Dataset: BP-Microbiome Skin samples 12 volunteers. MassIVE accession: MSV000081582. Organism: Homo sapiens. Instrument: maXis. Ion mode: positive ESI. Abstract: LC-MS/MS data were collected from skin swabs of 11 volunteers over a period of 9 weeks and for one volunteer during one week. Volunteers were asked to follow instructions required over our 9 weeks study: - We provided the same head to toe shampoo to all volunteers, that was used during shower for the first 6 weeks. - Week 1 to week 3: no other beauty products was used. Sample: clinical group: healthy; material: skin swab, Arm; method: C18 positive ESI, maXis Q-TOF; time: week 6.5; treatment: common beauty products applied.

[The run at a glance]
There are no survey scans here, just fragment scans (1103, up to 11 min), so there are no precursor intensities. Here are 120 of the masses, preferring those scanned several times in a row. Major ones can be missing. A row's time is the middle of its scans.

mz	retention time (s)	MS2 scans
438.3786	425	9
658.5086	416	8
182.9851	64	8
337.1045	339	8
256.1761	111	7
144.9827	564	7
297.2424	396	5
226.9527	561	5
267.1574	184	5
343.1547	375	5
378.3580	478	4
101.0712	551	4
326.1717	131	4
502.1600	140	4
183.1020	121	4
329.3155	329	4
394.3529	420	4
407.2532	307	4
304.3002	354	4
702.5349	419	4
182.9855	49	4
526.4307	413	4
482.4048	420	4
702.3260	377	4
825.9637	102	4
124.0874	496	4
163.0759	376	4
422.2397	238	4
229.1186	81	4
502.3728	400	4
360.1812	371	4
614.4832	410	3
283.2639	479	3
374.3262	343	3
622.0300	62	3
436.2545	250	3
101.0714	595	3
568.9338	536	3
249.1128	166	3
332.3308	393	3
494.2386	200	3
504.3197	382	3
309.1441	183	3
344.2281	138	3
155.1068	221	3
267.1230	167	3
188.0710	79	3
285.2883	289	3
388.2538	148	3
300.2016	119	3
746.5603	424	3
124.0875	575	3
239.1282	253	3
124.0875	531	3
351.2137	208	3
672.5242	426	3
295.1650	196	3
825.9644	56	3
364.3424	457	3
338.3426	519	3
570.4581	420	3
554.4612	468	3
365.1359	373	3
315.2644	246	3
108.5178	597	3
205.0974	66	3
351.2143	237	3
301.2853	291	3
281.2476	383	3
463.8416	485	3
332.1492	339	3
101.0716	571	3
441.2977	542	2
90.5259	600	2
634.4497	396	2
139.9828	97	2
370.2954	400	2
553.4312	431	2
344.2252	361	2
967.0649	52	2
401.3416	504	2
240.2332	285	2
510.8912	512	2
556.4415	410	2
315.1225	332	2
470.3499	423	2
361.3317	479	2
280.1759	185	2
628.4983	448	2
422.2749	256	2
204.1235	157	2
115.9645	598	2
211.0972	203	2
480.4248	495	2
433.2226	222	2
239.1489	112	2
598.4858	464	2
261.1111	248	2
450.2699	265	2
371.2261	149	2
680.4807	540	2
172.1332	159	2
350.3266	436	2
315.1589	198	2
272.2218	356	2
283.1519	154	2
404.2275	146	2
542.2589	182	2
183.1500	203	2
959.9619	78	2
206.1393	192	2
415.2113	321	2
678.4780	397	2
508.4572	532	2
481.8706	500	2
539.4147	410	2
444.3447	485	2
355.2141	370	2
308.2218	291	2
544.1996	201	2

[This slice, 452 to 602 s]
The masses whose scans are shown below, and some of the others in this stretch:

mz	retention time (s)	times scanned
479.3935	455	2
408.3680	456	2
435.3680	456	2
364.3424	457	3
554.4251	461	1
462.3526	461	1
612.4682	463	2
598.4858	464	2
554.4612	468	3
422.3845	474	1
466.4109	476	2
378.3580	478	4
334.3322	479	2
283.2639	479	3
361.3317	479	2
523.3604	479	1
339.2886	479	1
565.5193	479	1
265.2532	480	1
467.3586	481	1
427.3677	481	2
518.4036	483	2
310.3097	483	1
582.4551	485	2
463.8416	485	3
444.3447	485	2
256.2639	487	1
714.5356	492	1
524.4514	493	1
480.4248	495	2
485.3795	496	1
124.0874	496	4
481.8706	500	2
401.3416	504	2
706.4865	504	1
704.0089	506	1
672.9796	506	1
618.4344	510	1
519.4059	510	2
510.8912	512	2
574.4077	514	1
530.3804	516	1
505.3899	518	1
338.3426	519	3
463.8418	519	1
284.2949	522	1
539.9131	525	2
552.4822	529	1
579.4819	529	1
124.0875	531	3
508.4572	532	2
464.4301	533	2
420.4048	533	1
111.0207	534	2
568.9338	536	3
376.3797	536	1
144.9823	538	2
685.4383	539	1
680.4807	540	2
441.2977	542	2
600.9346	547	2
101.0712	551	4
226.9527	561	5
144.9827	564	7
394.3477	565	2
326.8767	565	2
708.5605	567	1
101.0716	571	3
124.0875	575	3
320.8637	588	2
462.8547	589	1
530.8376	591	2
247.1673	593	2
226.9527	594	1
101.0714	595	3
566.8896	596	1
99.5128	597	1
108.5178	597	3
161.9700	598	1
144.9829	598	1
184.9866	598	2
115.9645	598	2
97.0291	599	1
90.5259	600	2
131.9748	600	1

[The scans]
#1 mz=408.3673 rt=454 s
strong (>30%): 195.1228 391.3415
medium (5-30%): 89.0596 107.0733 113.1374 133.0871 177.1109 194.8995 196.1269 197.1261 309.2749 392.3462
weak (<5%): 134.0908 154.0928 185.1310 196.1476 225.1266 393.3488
Likely formula C22H46O5 ([M+NH4]+, ion C22H50NO5+).
Ranked candidates for C22H46O5 [M+NH4]+: 45% 2-[2-[2-(2-tetradecoxyethoxy)ethoxy]ethoxy]ethanol, CCCCCCCCCCCCCCOCCOCCOCCOCCO | 3% CCCCCCCCCCC(C)CCOCCOCCOCCOCCO (in silico) | 52% other
Peak assignments: 391.3415 C22H47O5+ | 195.1228 C8H19O5+

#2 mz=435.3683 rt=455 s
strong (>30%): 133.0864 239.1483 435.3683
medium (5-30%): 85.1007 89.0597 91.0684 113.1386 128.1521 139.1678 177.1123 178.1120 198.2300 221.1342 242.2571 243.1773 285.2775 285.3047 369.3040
Likely formula C24H50O6 ([M+H]+, ion C24H51O6+).

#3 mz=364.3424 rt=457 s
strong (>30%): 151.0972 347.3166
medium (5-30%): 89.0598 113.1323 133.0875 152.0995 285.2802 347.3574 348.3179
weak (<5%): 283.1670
Likely formula C20H42O4 ([M+NH4]+, ion C20H46NO4+). Class: Organooxygen compounds.
Ranked candidates for C20H42O4 [M+NH4]+: 47% 2-[2-(2-tetradecoxyethoxy)ethoxy]ethanol, CCCCCCCCCCCCCCOCCOCCOCCO | 53% other
Peak assignments: 347.3166 C20H43O4+ | 285.2802 C18H37O2+ | 151.0972 C6H15O4+ | 113.1323 C8H17+

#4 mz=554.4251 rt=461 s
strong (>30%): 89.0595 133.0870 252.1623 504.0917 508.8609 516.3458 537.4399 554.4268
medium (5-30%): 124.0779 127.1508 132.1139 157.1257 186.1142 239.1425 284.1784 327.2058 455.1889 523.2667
By mass alone: 132.1139 C5H14N3O+, 89.0595 C4H9O2+. Often a marker: 89.0595 (polyethylene glycol unit); isomers are possible. Formula: undetermined. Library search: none.

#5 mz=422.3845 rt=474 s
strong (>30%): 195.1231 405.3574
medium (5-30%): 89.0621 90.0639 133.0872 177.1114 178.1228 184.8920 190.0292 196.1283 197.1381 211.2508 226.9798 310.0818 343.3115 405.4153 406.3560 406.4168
Likely formula C23H48O5 ([M+NH4]+, ion C23H52NO5+). Class: Organooxygen compounds.
Ranked candidates for C23H48O5 [M+NH4]+: 46% 2-[2-[2-(2-pentadecoxyethoxy)ethoxy]ethoxy]ethanol, CCCCCCCCCCCCCCCOCCOCCOCCOCCO | 3% CC(C)CCCC(C)CCCC(C)CCOCCOCCOCCOCCO | 51% other
Peak assignments: 406.3560 C22H48NO5+ | 405.3574 C23H49O5+ | 195.1231 C8H19O5+

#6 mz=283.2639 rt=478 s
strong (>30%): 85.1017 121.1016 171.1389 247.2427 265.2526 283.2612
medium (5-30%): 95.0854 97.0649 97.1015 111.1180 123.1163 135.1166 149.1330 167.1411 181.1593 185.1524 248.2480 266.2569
Tentative: FA 18:1 (C18H34O2, [M+H]+). (fatty acid).
Peak assignments: 283.2612 C18H35O2+ precursor | 265.2526 C18H33O+ | 247.2427 C18H31+ | 185.1524 C11H21O2+ | 181.1593 C12H21O+ | 171.1389 C10H19O2+ | 149.1330 C11H17+ | 135.1166 C10H15+ | 123.1163 C9H15+ | 121.1016 C9H13+ | 111.1180 C8H15+ | 97.1015 C7H13+ | 97.0649 C6H9O+ | 95.0854 C7H11+

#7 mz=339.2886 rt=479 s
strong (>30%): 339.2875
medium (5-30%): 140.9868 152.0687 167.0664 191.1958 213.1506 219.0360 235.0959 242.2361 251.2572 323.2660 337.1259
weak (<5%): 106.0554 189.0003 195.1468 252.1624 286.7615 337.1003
Ion formula probably C19H40NaO3+. This ion alone may not settle the call.

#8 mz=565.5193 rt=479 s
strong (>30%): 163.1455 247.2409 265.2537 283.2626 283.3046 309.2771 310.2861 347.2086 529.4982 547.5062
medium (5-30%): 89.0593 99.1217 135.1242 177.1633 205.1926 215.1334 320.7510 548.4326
Elutes with scan 6, and together they fit one molecule, C18H34O2, as [M+H]+ there and [2M+H]+ here. So this ion is probably C36H69O4+.

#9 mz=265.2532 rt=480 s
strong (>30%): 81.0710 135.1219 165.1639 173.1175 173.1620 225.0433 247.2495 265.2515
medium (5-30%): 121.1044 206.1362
The ion is C18H33O+. A better scan would help confirm this. Some main peaks are unassigned, so the spectrum may be mixed.

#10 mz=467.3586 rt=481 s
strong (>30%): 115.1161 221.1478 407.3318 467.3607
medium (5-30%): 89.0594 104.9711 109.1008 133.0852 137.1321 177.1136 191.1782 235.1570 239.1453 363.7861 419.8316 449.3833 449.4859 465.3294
By mass alone: 89.0594 C4H9O2+. Often a marker: 89.0594 (polyethylene glycol unit); isomers are possible. Formula: undetermined. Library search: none.

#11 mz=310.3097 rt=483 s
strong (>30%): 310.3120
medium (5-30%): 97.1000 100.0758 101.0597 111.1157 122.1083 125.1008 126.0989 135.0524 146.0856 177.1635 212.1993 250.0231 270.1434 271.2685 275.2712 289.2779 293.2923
Precursor loses H2O + NH3 to 275.2712. By mass alone: 111.1157 C8H15+, 97.1000 C7H13+. Formula: undetermined. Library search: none.

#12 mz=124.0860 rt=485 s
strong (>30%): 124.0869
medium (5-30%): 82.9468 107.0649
The ion is C6H10N3+. A better scan would help confirm this.

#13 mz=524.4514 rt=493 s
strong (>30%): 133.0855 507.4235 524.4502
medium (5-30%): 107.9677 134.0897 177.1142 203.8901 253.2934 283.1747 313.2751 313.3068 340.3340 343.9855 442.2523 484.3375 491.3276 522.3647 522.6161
Ion formula probably C28H62NO7+. Some main peaks are unassigned, so the spectrum may be mixed.

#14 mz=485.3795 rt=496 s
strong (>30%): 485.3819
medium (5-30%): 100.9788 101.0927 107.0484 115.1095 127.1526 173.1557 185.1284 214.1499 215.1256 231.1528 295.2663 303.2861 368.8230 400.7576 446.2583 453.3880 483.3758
The ion is C26H54NaO6+. This ion alone may not settle the call.

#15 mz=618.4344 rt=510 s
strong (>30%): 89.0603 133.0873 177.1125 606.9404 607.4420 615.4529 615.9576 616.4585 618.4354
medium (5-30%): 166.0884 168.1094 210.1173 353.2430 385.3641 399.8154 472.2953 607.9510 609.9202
By mass alone: 89.0603 C4H9O2+. Often a marker: 89.0603 (polyethylene glycol unit); isomers are possible. Formula: undetermined. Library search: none.

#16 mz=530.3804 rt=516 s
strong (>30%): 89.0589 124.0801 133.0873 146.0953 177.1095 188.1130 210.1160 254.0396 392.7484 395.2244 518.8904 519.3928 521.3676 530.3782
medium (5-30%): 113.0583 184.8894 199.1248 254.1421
By mass alone: 89.0589 C4H9O2+. Often a marker: 89.0589 (polyethylene glycol unit); isomers are possible. Formula: undetermined. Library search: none.

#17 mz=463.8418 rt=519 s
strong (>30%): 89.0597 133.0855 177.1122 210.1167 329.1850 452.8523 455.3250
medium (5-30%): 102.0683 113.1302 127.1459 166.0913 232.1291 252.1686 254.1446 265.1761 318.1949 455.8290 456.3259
By mass alone: 89.0597 C4H9O2+. Often a marker: 89.0597 (polyethylene glycol unit); isomers are possible. Formula: undetermined. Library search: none.

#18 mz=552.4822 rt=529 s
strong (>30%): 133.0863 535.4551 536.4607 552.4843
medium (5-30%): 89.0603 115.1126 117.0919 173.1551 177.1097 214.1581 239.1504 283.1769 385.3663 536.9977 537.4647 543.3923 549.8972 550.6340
Likely formula C30H62O7 ([M+NH4]+, ion C30H66NO7+). Class: Organooxygen compounds.
Ranked candidates for C30H62O7 [M+NH4]+: 49% CCCCCCCCCCCCCCCCCCOCCOCCOCCOCCOCCOCCO | 51% other
Peak assignments: 552.4843 C30H66NO7+ precursor | 535.4551 C30H63O7+ | 239.1504 C10H23O6+ | 214.1581 C15H20N+ | 117.0919 C6H13O2+ | 115.1126 C7H15O+

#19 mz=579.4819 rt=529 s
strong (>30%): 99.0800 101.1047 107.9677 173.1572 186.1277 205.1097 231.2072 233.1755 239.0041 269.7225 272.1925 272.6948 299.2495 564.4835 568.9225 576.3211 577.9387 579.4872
Ion formula probably C32H67O8+. A better scan would help confirm this. Some main peaks are unassigned, so the spectrum may be mixed.

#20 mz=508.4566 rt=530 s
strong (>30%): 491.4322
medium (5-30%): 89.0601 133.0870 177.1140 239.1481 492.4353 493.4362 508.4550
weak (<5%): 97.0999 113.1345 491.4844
Likely formula C28H58O6 ([M+NH4]+, ion C28H62NO6+). Class: Organooxygen compounds.
Ranked candidates for C28H58O6 [M+NH4]+: 44% 2-[2-[2-[2-(2-octadecoxyethoxy)ethoxy]ethoxy]ethoxy]ethanol, CCCCCCCCCCCCCCCCCCOCCOCCOCCOCCOCCO | 56% other
Peak assignments: 508.4550 C28H62NO6+ precursor | 491.4322 C28H59O6+ | 239.1481 C10H23O6+ | 97.0999 C7H13+

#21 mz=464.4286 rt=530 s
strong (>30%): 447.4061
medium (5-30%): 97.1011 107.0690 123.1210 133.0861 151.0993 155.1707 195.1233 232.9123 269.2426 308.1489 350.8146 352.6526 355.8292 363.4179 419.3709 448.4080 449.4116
Likely formula C26H54O5 ([M+NH4]+, ion C26H58NO5+). A better scan would help confirm this.
Ranked candidates for C26H54O5 [M+NH4]+: 24% 2-[2-[2-(2-octadecoxyethoxy)ethoxy]ethoxy]ethanol, CCCCCCCCCCCCCCCCCCOCCOCCOCCOCCO | 76% other
Peak assignments: 447.4061 C26H55O5+ | 419.3709 C24H51O5+ | 195.1233 C8H19O5+ | 107.0690 C4H11O3+ | 97.1011 C7H13+

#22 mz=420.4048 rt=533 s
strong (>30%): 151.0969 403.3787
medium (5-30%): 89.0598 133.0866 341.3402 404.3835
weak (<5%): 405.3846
Likely formula C24H50O4 ([M+NH4]+, ion C24H54NO4+).
Ranked candidates for C24H50O4 [M+NH4]+: 50% 2-[2-(2-octadecoxyethoxy)ethoxy]ethanol, CCCCCCCCCCCCCCCCCCOCCOCCOCCO | 3% CC(C)CCCCCCCCCCCCCCCOCCOCCOCCO (in silico) | 47% other
Peak assignments: 403.3787 C24H51O4+ | 341.3402 C22H45O2+ | 151.0969 C6H15O4+

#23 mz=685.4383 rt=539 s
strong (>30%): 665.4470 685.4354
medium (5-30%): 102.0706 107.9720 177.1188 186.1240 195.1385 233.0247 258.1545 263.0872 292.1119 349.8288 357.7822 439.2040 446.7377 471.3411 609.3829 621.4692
Ion formula probably C42H63NaO4P+. This ion alone may not settle the call.

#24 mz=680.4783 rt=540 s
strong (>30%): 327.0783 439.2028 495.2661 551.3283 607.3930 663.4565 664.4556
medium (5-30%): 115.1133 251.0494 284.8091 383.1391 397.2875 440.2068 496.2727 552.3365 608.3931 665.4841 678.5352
[M+NH4]+ of C42H63O4P, probably Tris(2,4-di-tert-butylphenyl)phosphate, CC(C)(C)c1ccc(OP(=O)(Oc2ccc(C(C)(C)C)cc2C(C)(C)C)Oc2ccc(C(C)(C)C)cc2C(C)(C)C)c(C(C)(C)C)c1. Class: Organic phosphoric acids and derivatives. A better scan would help confirm this.
Ranked candidates for C42H63O4P [M+NH4]+: 75% Tris(2,4-di-tert-butylphenyl)phosphate, CC(C)(C)c1ccc(OP(=O)(Oc2ccc(C(C)(C)C)cc2C(C)(C)C)Oc2ccc(C(C)(C)C)cc2C(C)(C)C)c(C(C)(C)C)c1 | 25% other
Peak assignments: 663.4565 C42H64O4P+ | 607.3930 C38H56O4P+ | 551.3283 C34H48O4P+ | 495.2661 C30H40O4P+ | 439.2028 C26H32O4P+ | 383.1391 C22H24O4P+

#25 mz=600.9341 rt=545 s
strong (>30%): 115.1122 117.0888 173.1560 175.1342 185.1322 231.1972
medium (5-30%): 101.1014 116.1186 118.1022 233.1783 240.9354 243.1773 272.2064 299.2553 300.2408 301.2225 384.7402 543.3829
By mass alone: 116.1186 C5H14N3+. Formula: undetermined. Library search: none.

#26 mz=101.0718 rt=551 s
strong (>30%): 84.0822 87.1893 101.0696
Ion formula probably C4H9N2O+. A better scan would help confirm this.

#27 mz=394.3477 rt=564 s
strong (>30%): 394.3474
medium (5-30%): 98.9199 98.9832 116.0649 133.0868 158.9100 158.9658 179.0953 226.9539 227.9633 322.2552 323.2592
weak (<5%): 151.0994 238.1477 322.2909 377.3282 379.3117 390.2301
The ion is C28H44N+. A better scan would help confirm this.

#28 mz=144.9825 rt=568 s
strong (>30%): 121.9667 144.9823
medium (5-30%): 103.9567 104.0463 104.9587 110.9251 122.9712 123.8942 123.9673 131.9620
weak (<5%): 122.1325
Ion formula probably C5H2N2NaS+. A better scan would help confirm this. Some main peaks are unassigned, so the spectrum may be mixed.

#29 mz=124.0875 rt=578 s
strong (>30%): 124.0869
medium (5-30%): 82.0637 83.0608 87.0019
The ion is C6H10N3+.
Peak assignments: 124.0869 C6H10N3+ precursor | 83.0608 C4H7N2+ | 82.0637 C5H8N+

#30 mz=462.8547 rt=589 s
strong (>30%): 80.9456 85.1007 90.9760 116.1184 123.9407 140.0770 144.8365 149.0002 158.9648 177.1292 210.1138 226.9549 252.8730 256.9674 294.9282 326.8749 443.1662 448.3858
By mass alone: 116.1184 C5H14N3+, 85.1007 C6H13+. Formula: undetermined. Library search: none.

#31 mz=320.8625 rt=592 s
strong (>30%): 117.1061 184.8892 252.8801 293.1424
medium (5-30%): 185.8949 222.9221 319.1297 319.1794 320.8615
Likely inorganic or metal-containing ion. A better scan would help confirm this.

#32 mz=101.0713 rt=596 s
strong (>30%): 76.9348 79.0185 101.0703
Ion formula probably C4H9N2O+. A better scan would help confirm this.

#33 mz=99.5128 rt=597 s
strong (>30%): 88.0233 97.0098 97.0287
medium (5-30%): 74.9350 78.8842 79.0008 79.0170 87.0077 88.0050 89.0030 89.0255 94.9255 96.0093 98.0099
Formula: undetermined. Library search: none.

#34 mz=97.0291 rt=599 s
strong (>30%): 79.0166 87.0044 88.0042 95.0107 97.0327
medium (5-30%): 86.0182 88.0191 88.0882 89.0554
Ion formula probably C5H5O2+. A better scan would help confirm this. Some main peaks are unassigned, so the spectrum may be mixed.

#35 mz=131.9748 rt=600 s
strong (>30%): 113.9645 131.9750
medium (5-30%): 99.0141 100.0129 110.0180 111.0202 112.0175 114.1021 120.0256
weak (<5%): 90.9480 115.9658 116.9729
Likely iron adduct ion: FeC2H6NO2+. A better scan would help confirm this.

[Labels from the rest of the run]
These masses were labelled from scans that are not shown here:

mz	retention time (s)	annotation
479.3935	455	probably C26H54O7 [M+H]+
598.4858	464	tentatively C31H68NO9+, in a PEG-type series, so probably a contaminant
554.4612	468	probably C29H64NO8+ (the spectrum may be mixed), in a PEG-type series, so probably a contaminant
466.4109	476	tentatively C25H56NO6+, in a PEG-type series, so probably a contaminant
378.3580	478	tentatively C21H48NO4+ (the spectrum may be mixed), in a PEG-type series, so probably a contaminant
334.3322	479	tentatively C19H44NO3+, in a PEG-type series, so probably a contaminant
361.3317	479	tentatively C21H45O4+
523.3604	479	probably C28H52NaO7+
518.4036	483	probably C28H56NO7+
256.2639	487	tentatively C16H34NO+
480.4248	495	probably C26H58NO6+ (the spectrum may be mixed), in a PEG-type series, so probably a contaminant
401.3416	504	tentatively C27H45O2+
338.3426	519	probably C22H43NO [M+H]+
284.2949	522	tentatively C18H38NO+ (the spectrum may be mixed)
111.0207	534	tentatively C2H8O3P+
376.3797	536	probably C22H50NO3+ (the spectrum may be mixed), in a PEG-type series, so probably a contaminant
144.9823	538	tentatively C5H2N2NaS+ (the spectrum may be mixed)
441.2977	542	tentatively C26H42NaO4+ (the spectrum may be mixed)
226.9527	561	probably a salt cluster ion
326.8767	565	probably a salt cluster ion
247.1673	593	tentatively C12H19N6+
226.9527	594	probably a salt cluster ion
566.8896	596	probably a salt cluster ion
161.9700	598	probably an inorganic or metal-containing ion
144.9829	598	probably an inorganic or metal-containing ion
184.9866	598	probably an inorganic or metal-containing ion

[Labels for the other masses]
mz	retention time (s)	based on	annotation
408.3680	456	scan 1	probably C22H46O5 [M+NH4]+
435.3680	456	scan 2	probably C24H50O6 [M+H]+
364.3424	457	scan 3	probably C20H42O4 [M+NH4]+
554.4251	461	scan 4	unassigned
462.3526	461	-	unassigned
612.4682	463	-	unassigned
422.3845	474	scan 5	probably C23H48O5 [M+NH4]+, in a PEG-type series, so probably a contaminant
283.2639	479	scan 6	tentatively FA 18:1 or an isomer, C18H34O2 [M+H]+
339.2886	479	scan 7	tentatively C19H40NaO3+
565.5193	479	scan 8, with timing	probably [2M+H]+ of the molecule that gives 283.2639 (tentatively FA 18:1 or an isomer)
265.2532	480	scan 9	probably C18H33O+ (the spectrum may be mixed)
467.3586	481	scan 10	unassigned
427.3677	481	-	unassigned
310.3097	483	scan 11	unassigned
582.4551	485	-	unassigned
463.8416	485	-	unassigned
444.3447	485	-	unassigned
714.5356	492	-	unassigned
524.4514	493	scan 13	tentatively C28H62NO7+ (the spectrum may be mixed), in a PEG-type series, so probably a contaminant
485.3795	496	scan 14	probably C26H54NaO6+
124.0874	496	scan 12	probably C6H10N3+
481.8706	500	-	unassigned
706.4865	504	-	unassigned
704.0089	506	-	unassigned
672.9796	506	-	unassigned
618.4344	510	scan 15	unassigned
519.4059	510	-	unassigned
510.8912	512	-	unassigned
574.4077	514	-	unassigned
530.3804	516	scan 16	unassigned
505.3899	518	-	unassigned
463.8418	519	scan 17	unassigned
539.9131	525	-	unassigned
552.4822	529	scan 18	probably C30H62O7 [M+NH4]+, in a PEG-type series, so probably a contaminant
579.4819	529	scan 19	tentatively C32H67O8+ (the spectrum may be mixed)
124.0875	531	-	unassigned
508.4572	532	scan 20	probably C28H58O6 [M+NH4]+, in a PEG-type series, so probably a contaminant
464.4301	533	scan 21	probably C26H54O5 [M+NH4]+, in a PEG-type series, so probably a contaminant
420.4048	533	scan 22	probably C24H50O4 [M+NH4]+, in a PEG-type series, so probably a contaminant
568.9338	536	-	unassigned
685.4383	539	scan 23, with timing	probably [M+Na]+ of the molecule that gives 680.4807 (likely Tris(2,4-di-tert-butylphenyl)phosphate), usually a lab contaminant
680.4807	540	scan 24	likely Tris(2,4-di-tert-butylphenyl)phosphate, C42H63O4P [M+NH4]+, usually a lab contaminant
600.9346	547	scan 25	unassigned
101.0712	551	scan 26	tentatively C4H9N2O+
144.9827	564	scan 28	tentatively C5H2N2NaS+ (the spectrum may be mixed)
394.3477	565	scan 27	probably C28H44N+
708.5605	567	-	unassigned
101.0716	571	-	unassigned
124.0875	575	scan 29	C6H10N3+
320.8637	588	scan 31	probably an inorganic or metal-containing ion
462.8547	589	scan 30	unassigned
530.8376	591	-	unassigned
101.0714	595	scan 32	tentatively C4H9N2O+
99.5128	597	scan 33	unassigned
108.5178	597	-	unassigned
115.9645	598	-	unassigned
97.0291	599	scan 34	tentatively C5H5O2+ (the spectrum may be mixed)
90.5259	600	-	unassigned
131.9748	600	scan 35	probably an iron adduct ion

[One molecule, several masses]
- At 479 s, 2 masses probably come from one molecule, tentatively FA 18:1 or an isomer (C18H34O2): 283.2639 [M+H]+ and 565.5193 [2M+H]+.
- At 540 s, 2 masses probably come from one molecule, likely Tris(2,4-di-tert-butylphenyl)phosphate (C42H63O4P), usually a lab contaminant: 680.4807 [M+NH4]+ and 685.4383 [M+Na]+.